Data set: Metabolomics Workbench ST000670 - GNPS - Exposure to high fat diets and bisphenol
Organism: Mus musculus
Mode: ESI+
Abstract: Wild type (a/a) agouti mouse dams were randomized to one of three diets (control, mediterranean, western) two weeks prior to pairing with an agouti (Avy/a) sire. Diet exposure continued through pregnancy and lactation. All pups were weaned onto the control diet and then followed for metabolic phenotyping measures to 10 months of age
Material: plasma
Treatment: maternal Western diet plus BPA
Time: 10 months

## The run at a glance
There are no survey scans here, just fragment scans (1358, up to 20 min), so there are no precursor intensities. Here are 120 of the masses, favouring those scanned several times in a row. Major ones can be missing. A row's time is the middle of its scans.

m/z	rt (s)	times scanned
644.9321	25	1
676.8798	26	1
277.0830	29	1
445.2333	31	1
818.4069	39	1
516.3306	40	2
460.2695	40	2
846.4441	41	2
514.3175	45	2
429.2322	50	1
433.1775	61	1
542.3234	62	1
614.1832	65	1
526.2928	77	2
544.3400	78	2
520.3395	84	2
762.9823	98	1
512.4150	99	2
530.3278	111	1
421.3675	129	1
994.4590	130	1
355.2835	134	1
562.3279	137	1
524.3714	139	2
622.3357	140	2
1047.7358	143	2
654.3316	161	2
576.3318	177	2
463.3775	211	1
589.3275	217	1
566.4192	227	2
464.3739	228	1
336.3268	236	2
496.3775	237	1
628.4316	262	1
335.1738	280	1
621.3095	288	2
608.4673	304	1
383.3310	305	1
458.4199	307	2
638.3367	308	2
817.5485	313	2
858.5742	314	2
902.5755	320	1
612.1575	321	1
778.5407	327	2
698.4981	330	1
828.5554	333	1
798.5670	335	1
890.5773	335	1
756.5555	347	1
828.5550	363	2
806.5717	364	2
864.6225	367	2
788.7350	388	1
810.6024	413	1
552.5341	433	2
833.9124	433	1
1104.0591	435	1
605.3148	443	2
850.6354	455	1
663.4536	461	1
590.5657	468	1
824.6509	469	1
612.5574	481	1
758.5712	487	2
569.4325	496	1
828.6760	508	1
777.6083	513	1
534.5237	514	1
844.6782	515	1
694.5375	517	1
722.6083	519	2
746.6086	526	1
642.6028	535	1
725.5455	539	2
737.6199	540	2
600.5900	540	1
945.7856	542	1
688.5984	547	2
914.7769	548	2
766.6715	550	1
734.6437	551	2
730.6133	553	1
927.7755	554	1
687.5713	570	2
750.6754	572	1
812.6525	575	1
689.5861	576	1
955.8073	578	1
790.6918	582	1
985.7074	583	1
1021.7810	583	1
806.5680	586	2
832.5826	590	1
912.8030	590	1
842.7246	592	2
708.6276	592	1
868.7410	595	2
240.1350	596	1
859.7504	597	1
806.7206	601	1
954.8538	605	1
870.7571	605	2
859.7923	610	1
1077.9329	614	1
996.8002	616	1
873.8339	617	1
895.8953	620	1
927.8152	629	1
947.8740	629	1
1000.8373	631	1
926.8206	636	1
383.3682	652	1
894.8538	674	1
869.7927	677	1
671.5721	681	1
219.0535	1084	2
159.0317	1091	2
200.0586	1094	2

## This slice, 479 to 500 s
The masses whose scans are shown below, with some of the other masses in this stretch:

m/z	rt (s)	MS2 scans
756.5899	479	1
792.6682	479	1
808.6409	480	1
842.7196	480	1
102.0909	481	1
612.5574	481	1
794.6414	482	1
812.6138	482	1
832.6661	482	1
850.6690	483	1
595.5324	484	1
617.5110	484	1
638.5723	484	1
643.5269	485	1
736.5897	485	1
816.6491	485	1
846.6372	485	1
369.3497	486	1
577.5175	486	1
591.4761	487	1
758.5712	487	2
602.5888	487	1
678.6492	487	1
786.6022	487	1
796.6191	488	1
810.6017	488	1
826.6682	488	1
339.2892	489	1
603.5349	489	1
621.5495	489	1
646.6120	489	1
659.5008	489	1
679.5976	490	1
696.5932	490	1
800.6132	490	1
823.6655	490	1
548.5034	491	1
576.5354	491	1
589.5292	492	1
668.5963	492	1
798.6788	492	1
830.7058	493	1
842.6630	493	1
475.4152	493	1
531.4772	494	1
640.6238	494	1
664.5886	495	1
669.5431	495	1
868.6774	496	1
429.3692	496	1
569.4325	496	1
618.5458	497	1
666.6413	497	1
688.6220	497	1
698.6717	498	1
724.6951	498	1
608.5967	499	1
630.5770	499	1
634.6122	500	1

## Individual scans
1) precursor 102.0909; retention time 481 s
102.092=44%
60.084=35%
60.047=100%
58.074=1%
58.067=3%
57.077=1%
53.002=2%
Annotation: Tentative composition C5H12NO+.

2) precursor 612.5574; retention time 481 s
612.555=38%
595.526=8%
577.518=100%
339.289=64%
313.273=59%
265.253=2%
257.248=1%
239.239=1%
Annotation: DG 16:0_18:1, C37H70O5, [M+NH4]+; diacylglycerol by its class-specific fragments.
Fragment ions: 313.273 = C19H37O3+ | 339.289 = C21H39O3+ | 577.518 = C37H69O4+ | 595.526 = C37H71O5+ | 612.555 = C37H74NO5+ (precursor)

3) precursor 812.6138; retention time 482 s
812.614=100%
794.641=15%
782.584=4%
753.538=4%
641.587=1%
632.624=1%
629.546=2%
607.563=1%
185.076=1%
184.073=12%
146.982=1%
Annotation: Tentative composition C46H87NO8P+. Class: Glycerophospholipids.
Fragment ions: 184.073 = C5H15NO4P+ | 641.587 = C43H77O3+ | 753.538 = C43H78O8P+ | 812.614 = C46H87NO8P+ (precursor)

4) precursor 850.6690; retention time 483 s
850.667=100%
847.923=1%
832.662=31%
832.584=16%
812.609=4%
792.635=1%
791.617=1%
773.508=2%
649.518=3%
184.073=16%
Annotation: Level 3: PC O-42:5 | C50H92NO7P | [M+H]+.
Fragment ions: 184.073 = C5H15NO4P+ | 649.518 = C36H74O7P+ | 832.662 = C50H91NO6P+ | 850.667 = C50H93NO7P+ (precursor)

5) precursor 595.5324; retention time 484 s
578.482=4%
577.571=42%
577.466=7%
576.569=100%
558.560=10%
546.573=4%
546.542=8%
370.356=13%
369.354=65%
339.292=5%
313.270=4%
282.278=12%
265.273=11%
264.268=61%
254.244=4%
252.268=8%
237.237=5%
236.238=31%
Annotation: Elutes with scan 2, and the two masses fit one molecule, C37H70O5, as [M+NH4]+ there and [M+H]+ here. The ion is then C37H71O5+.

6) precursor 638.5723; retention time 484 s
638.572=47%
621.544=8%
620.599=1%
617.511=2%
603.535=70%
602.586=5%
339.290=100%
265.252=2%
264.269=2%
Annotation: Fragments are those of a diacylglycerol. Mass fits DG 18:1_18:1, C39H72O5, as [M+NH4]+.
Fragment ions: 339.290 = C21H39O3+ | 603.535 = C39H71O4+ | 621.544 = C39H73O5+ | 638.572 = C39H76NO5+ (precursor)

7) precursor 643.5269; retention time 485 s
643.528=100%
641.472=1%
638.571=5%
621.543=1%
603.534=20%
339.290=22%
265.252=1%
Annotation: Elutes with scan 6, and together they fit one molecule, C39H72O5, as [M+NH4]+ there and [M+Na]+ here. So this ion is probably C39H72NaO5+.

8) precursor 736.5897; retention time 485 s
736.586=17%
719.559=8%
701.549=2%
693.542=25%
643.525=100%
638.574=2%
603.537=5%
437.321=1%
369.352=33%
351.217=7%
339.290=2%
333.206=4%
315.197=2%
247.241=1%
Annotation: A weak lead: CE 20:5;O3, C47H74O5, [M+NH4]+. This scan alone may not settle the call.
Fragment ions: 351.217 = C20H31O5+ | 369.352 = C27H45+ | 603.537 = C39H71O4+ | 643.525 = C41H71O5+ | 693.542 = C45H73O5+ | 719.559 = C47H75O5+ | 736.586 = C47H78NO5+ (precursor)

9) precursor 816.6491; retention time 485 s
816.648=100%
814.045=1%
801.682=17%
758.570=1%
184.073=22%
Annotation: Ion C46H91NO8P+, likely [M+H]+ of C46H90NO8P; structure open. Class: Glycerophospholipids.
Fragment ions: 184.073 = C5H15NO4P+ | 816.648 = C46H91NO8P+ (precursor)

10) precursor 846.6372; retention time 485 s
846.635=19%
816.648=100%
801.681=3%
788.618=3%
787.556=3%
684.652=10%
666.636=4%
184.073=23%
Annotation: Tentative composition C48H90NNaO7P+. This scan alone may not settle the call. Some main peaks are unassigned, so the spectrum may be mixed.

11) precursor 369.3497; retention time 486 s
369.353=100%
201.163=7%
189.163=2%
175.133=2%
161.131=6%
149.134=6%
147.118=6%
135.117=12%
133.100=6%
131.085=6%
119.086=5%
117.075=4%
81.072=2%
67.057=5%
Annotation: Composition C27H45+; not identified further. This scan alone may not settle the call.
Fragment ions: 119.086 = C9H11+ | 131.085 = C10H11+ | 133.100 = C10H13+ | 135.117 = C10H15+ | 147.118 = C11H15+ | 149.134 = C11H17+ | 189.163 = C14H21+ | 201.163 = C15H21+ | 369.353 = C27H45+ (precursor)

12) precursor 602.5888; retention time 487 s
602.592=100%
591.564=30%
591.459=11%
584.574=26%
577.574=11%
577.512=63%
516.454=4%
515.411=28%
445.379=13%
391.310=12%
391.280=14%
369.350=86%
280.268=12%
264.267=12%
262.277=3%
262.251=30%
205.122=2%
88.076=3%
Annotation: Tentative composition C40H76NO2+. This scan alone may not settle the call. Some main peaks are unassigned, so the spectrum may be mixed.

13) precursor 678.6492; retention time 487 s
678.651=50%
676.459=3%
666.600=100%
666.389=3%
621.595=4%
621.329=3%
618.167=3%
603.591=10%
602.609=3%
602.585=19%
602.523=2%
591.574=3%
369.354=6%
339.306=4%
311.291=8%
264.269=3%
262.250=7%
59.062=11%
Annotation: Likely inorganic or metal-containing ion. This scan alone may not settle the call.

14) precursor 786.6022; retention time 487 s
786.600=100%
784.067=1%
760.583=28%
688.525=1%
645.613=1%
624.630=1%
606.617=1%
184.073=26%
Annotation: Fragments are those of a phosphatidylcholine. Mass fits PC 36:2, C44H84NO8P, as [M+H]+.
Fragment ions: 184.073 = C5H15NO4P+ | 624.630 = C40H82NO3+ | 760.583 = C42H83NO8P+ | 786.600 = C44H85NO8P+ (precursor)

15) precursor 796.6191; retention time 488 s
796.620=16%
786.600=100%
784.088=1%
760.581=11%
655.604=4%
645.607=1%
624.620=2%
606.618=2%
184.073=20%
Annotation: Tentative composition C44H88NNaO7P+. Another ion of the same compound would help confirm this. Some main peaks are unassigned, so the spectrum may be mixed.

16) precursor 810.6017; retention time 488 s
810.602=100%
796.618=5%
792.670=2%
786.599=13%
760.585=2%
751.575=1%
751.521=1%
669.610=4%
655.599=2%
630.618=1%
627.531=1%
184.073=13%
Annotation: Ion C46H85NO8P+, likely [M+H]+ of C46H84NO8P; structure open. Class: Glycerophospholipids.
Fragment ions: 184.073 = C5H15NO4P+ | 630.618 = C42H80NO2+ | 760.585 = C42H83NO8P+ | 810.602 = C46H85NO8P+ (precursor)

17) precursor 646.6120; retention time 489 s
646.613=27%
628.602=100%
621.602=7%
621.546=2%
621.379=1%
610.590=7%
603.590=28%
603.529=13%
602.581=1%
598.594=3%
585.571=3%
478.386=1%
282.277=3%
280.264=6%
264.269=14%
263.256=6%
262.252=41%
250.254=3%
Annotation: Composition C42H80NO3+; not identified further. Class: Sphingolipids.
Fragment ions: 262.252 = C18H32N+ | 264.269 = C18H34N+ | 280.264 = C18H34NO+ | 610.590 = C42H76NO+ | 628.602 = C42H78NO2+ | 646.613 = C42H80NO3+ (precursor)

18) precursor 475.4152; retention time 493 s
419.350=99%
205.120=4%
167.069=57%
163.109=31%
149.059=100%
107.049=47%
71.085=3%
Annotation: [M+H]+ of C31H54O3; a weak lead is octadecyl 3-(3-tert-butyl-4-hydroxyphenyl)propanoate, CCCCCCCCCCCCCCCCCCOC(=O)CCc1ccc(O)c(C(C)(C)C)c1 or something close to it. Class: Fatty Acyls.
Fragment ions: 107.049 = C7H7O+ | 149.059 = C9H9O2+ | 167.069 = C9H11O3+ | 419.350 = C27H47O3+

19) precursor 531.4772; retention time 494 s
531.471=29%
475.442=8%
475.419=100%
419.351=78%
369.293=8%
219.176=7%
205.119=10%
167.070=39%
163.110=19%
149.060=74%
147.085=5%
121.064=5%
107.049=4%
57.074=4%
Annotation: Likely Irganox 1076, CCCCCCCCCCCCCCCCCCOC(=O)CCc1cc(C(C)(C)C)c(O)c(C(C)(C)C)c1 or a close isomer (C35H62O3, [M+H]+). Class: Fatty Acyls.
Fragment ions: 121.064 = C8H9O+ | 149.060 = C9H9O2+ | 167.070 = C9H11O3+ | 219.176 = C15H23O+ | 419.351 = C27H47O3+ | 475.419 = C31H55O3+

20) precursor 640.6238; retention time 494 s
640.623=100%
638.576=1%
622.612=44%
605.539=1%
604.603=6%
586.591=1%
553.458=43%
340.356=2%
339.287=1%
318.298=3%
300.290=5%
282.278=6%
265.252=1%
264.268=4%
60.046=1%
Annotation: Ion C40H82NO4+, likely [M+H]+ of C40H81NO4; structure open. Class: Sphingolipids.
Fragment ions: 264.268 = C18H34N+ | 282.278 = C18H36NO+ | 300.290 = C18H38NO2+ | 318.298 = C18H40NO3+ | 340.356 = C22H46NO+ | 604.603 = C40H78NO2+ | 622.612 = C40H80NO3+ | 640.623 = C40H82NO4+ (precursor)

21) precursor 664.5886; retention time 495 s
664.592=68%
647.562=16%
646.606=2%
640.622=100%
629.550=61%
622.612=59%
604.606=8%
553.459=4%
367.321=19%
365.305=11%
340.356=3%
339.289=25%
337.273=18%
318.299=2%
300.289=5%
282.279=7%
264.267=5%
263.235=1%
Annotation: Composition C41H78NO5+; not identified further.

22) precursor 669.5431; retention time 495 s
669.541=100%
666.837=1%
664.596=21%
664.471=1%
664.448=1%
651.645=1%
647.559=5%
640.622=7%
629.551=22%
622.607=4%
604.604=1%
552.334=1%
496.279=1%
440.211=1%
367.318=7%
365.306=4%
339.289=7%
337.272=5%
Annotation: Tentative composition C41H74NaO5+.

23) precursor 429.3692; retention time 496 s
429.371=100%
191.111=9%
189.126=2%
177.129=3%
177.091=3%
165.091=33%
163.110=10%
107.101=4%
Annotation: Tentative composition C29H49O2+. This scan alone may not settle the call.
Fragment ions: 165.091 = C10H13O2+ | 177.091 = C11H13O2+ | 177.129 = C12H17O+ | 189.126 = C13H17O+ | 429.371 = C29H49O2+ (precursor)

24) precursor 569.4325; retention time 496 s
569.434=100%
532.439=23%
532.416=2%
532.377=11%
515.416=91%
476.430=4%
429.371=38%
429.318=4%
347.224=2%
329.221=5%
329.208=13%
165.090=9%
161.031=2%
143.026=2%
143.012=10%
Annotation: Elutes with scan 19, and the two masses fit one molecule, C35H62O3, as [M+H]+ there and [M+K]+ here. That would make the ion C35H62KO3+.

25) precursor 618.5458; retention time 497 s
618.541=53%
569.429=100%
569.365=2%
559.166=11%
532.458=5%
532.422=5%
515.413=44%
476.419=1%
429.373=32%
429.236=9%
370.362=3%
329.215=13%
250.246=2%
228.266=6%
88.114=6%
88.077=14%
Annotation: Low-mass fragments fit 88.114 C5H14N+, 88.077 C4H10NO+. Formula: undetermined. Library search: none.

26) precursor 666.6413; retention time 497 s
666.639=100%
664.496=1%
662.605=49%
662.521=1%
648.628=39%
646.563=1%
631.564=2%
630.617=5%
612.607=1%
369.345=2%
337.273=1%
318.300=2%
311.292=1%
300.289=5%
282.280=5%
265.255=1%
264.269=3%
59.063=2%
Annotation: Composition C42H84NO4+; not identified further.

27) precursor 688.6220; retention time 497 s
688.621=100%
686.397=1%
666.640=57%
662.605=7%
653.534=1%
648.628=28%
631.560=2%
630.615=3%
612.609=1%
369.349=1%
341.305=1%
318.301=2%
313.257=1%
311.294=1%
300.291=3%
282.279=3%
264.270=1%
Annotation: Composition C42H83NNaO4+; not identified further. Another ion of the same compound would help confirm this.

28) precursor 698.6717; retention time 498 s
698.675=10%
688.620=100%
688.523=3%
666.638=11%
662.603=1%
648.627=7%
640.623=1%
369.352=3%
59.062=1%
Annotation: Likely inorganic or metal-containing ion.

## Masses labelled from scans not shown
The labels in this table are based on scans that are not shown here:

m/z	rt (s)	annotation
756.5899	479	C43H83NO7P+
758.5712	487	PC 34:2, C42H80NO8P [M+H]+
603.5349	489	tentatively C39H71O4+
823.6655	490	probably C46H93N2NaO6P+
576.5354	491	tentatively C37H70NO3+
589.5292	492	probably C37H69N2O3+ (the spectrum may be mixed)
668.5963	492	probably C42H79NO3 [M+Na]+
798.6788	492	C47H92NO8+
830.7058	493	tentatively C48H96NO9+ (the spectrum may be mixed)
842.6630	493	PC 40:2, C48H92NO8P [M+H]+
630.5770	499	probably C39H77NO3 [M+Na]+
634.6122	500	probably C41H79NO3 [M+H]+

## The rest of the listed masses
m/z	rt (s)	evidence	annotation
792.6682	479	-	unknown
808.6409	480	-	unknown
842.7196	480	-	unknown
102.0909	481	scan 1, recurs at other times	tentatively C5H12NO+ (perhaps background, or a peak's tail)
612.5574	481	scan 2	DG 16:0_18:1, C37H70O5 [M+NH4]+
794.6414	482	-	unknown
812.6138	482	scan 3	tentatively C46H87NO8P+
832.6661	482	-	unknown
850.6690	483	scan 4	PC O-42:5, C50H92NO7P [M+H]+
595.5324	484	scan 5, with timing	probably [M+H]+ of the molecule that gives 612.5574 (DG 16:0_18:1)
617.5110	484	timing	probably [M+Na]+ of the molecule that gives 612.5574 (DG 16:0_18:1)
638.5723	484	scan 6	DG 18:1_18:1, C39H72O5 [M+NH4]+
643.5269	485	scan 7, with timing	probably [M+Na]+ of the molecule that gives 638.5723 (DG 18:1_18:1)
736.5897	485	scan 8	tentatively CE 20:5;O3, C47H74O5 [M+NH4]+
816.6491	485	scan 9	probably C46H90NO8P [M+H]+
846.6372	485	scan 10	tentatively C48H90NNaO7P+ (the spectrum may be mixed)
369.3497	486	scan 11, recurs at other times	probably C27H45+ (perhaps background, or a peak's tail)
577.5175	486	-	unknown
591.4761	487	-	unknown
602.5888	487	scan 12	tentatively C40H76NO2+ (the spectrum may be mixed)
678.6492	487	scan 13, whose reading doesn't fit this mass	unknown
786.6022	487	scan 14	PC 36:2, C44H84NO8P [M+H]+
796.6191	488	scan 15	tentatively C44H88NNaO7P+ (the spectrum may be mixed)
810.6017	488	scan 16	probably C46H84NO8P [M+H]+
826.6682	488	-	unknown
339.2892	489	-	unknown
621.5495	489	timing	probably [M+H]+ of the molecule that gives 638.5723 (DG 18:1_18:1)
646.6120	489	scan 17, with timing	probably [M+H]+ of the molecule that gives 668.5963 (C42H79NO3)
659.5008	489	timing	probably [M+K]+ of the molecule that gives 638.5723 (DG 18:1_18:1)
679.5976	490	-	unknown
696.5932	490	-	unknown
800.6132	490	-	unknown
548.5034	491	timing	probably [M+NH4]+ of the molecule that gives 531.4772 (likely Irganox 1076 or an isomer), usually a lab contaminant
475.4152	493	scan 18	tentatively octadecyl 3-(3-tert-butyl-4-hydroxyphenyl)propanoate or an isomer, C31H54O3 [M+H]+, usually a lab contaminant
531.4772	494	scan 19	likely Irganox 1076 or an isomer, C35H62O3 [M+H]+, usually a lab contaminant
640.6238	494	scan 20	probably C40H81NO4 [M+H]+
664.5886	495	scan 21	probably C41H78NO5+
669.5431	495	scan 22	tentatively C41H74NaO5+
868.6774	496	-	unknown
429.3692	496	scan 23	tentatively C29H49O2+
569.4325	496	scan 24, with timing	probably [M+K]+ of the molecule that gives 531.4772 (likely Irganox 1076 or an isomer), usually a lab contaminant
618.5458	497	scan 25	unknown
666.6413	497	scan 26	probably C42H84NO4+
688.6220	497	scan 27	probably C42H83NNaO4+
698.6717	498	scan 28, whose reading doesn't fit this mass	unknown
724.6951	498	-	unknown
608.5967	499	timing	probably [M+H]+ of the molecule that gives 630.5770 (C39H77NO3)

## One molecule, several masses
- At 481 s, 3 masses probably come from one molecule, DG 16:0_18:1 (C37H70O5): 612.5574 [M+NH4]+, 595.5324 [M+H]+ and 617.5110 [M+Na]+.
- At 484 s, 4 masses probably come from one molecule, DG 18:1_18:1 (C39H72O5): 638.5723 [M+NH4]+, 621.5495 [M+H]+, 643.5269 [M+Na]+ and 659.5008 [M+K]+.
- At 492 s, 2 masses probably come from one molecule, C42H79NO3: 668.5963 [M+Na]+ and 646.6120 [M+H]+.
- At 494 s, 3 masses probably come from one molecule, likely Irganox 1076 or an isomer (C35H62O3), usually a lab contaminant: 531.4772 [M+H]+, 548.5034 [M+NH4]+ and 569.4325 [M+K]+.
- At 499 s, 2 masses probably come from one molecule, C39H77NO3: 630.5770 [M+Na]+ and 608.5967 [M+H]+.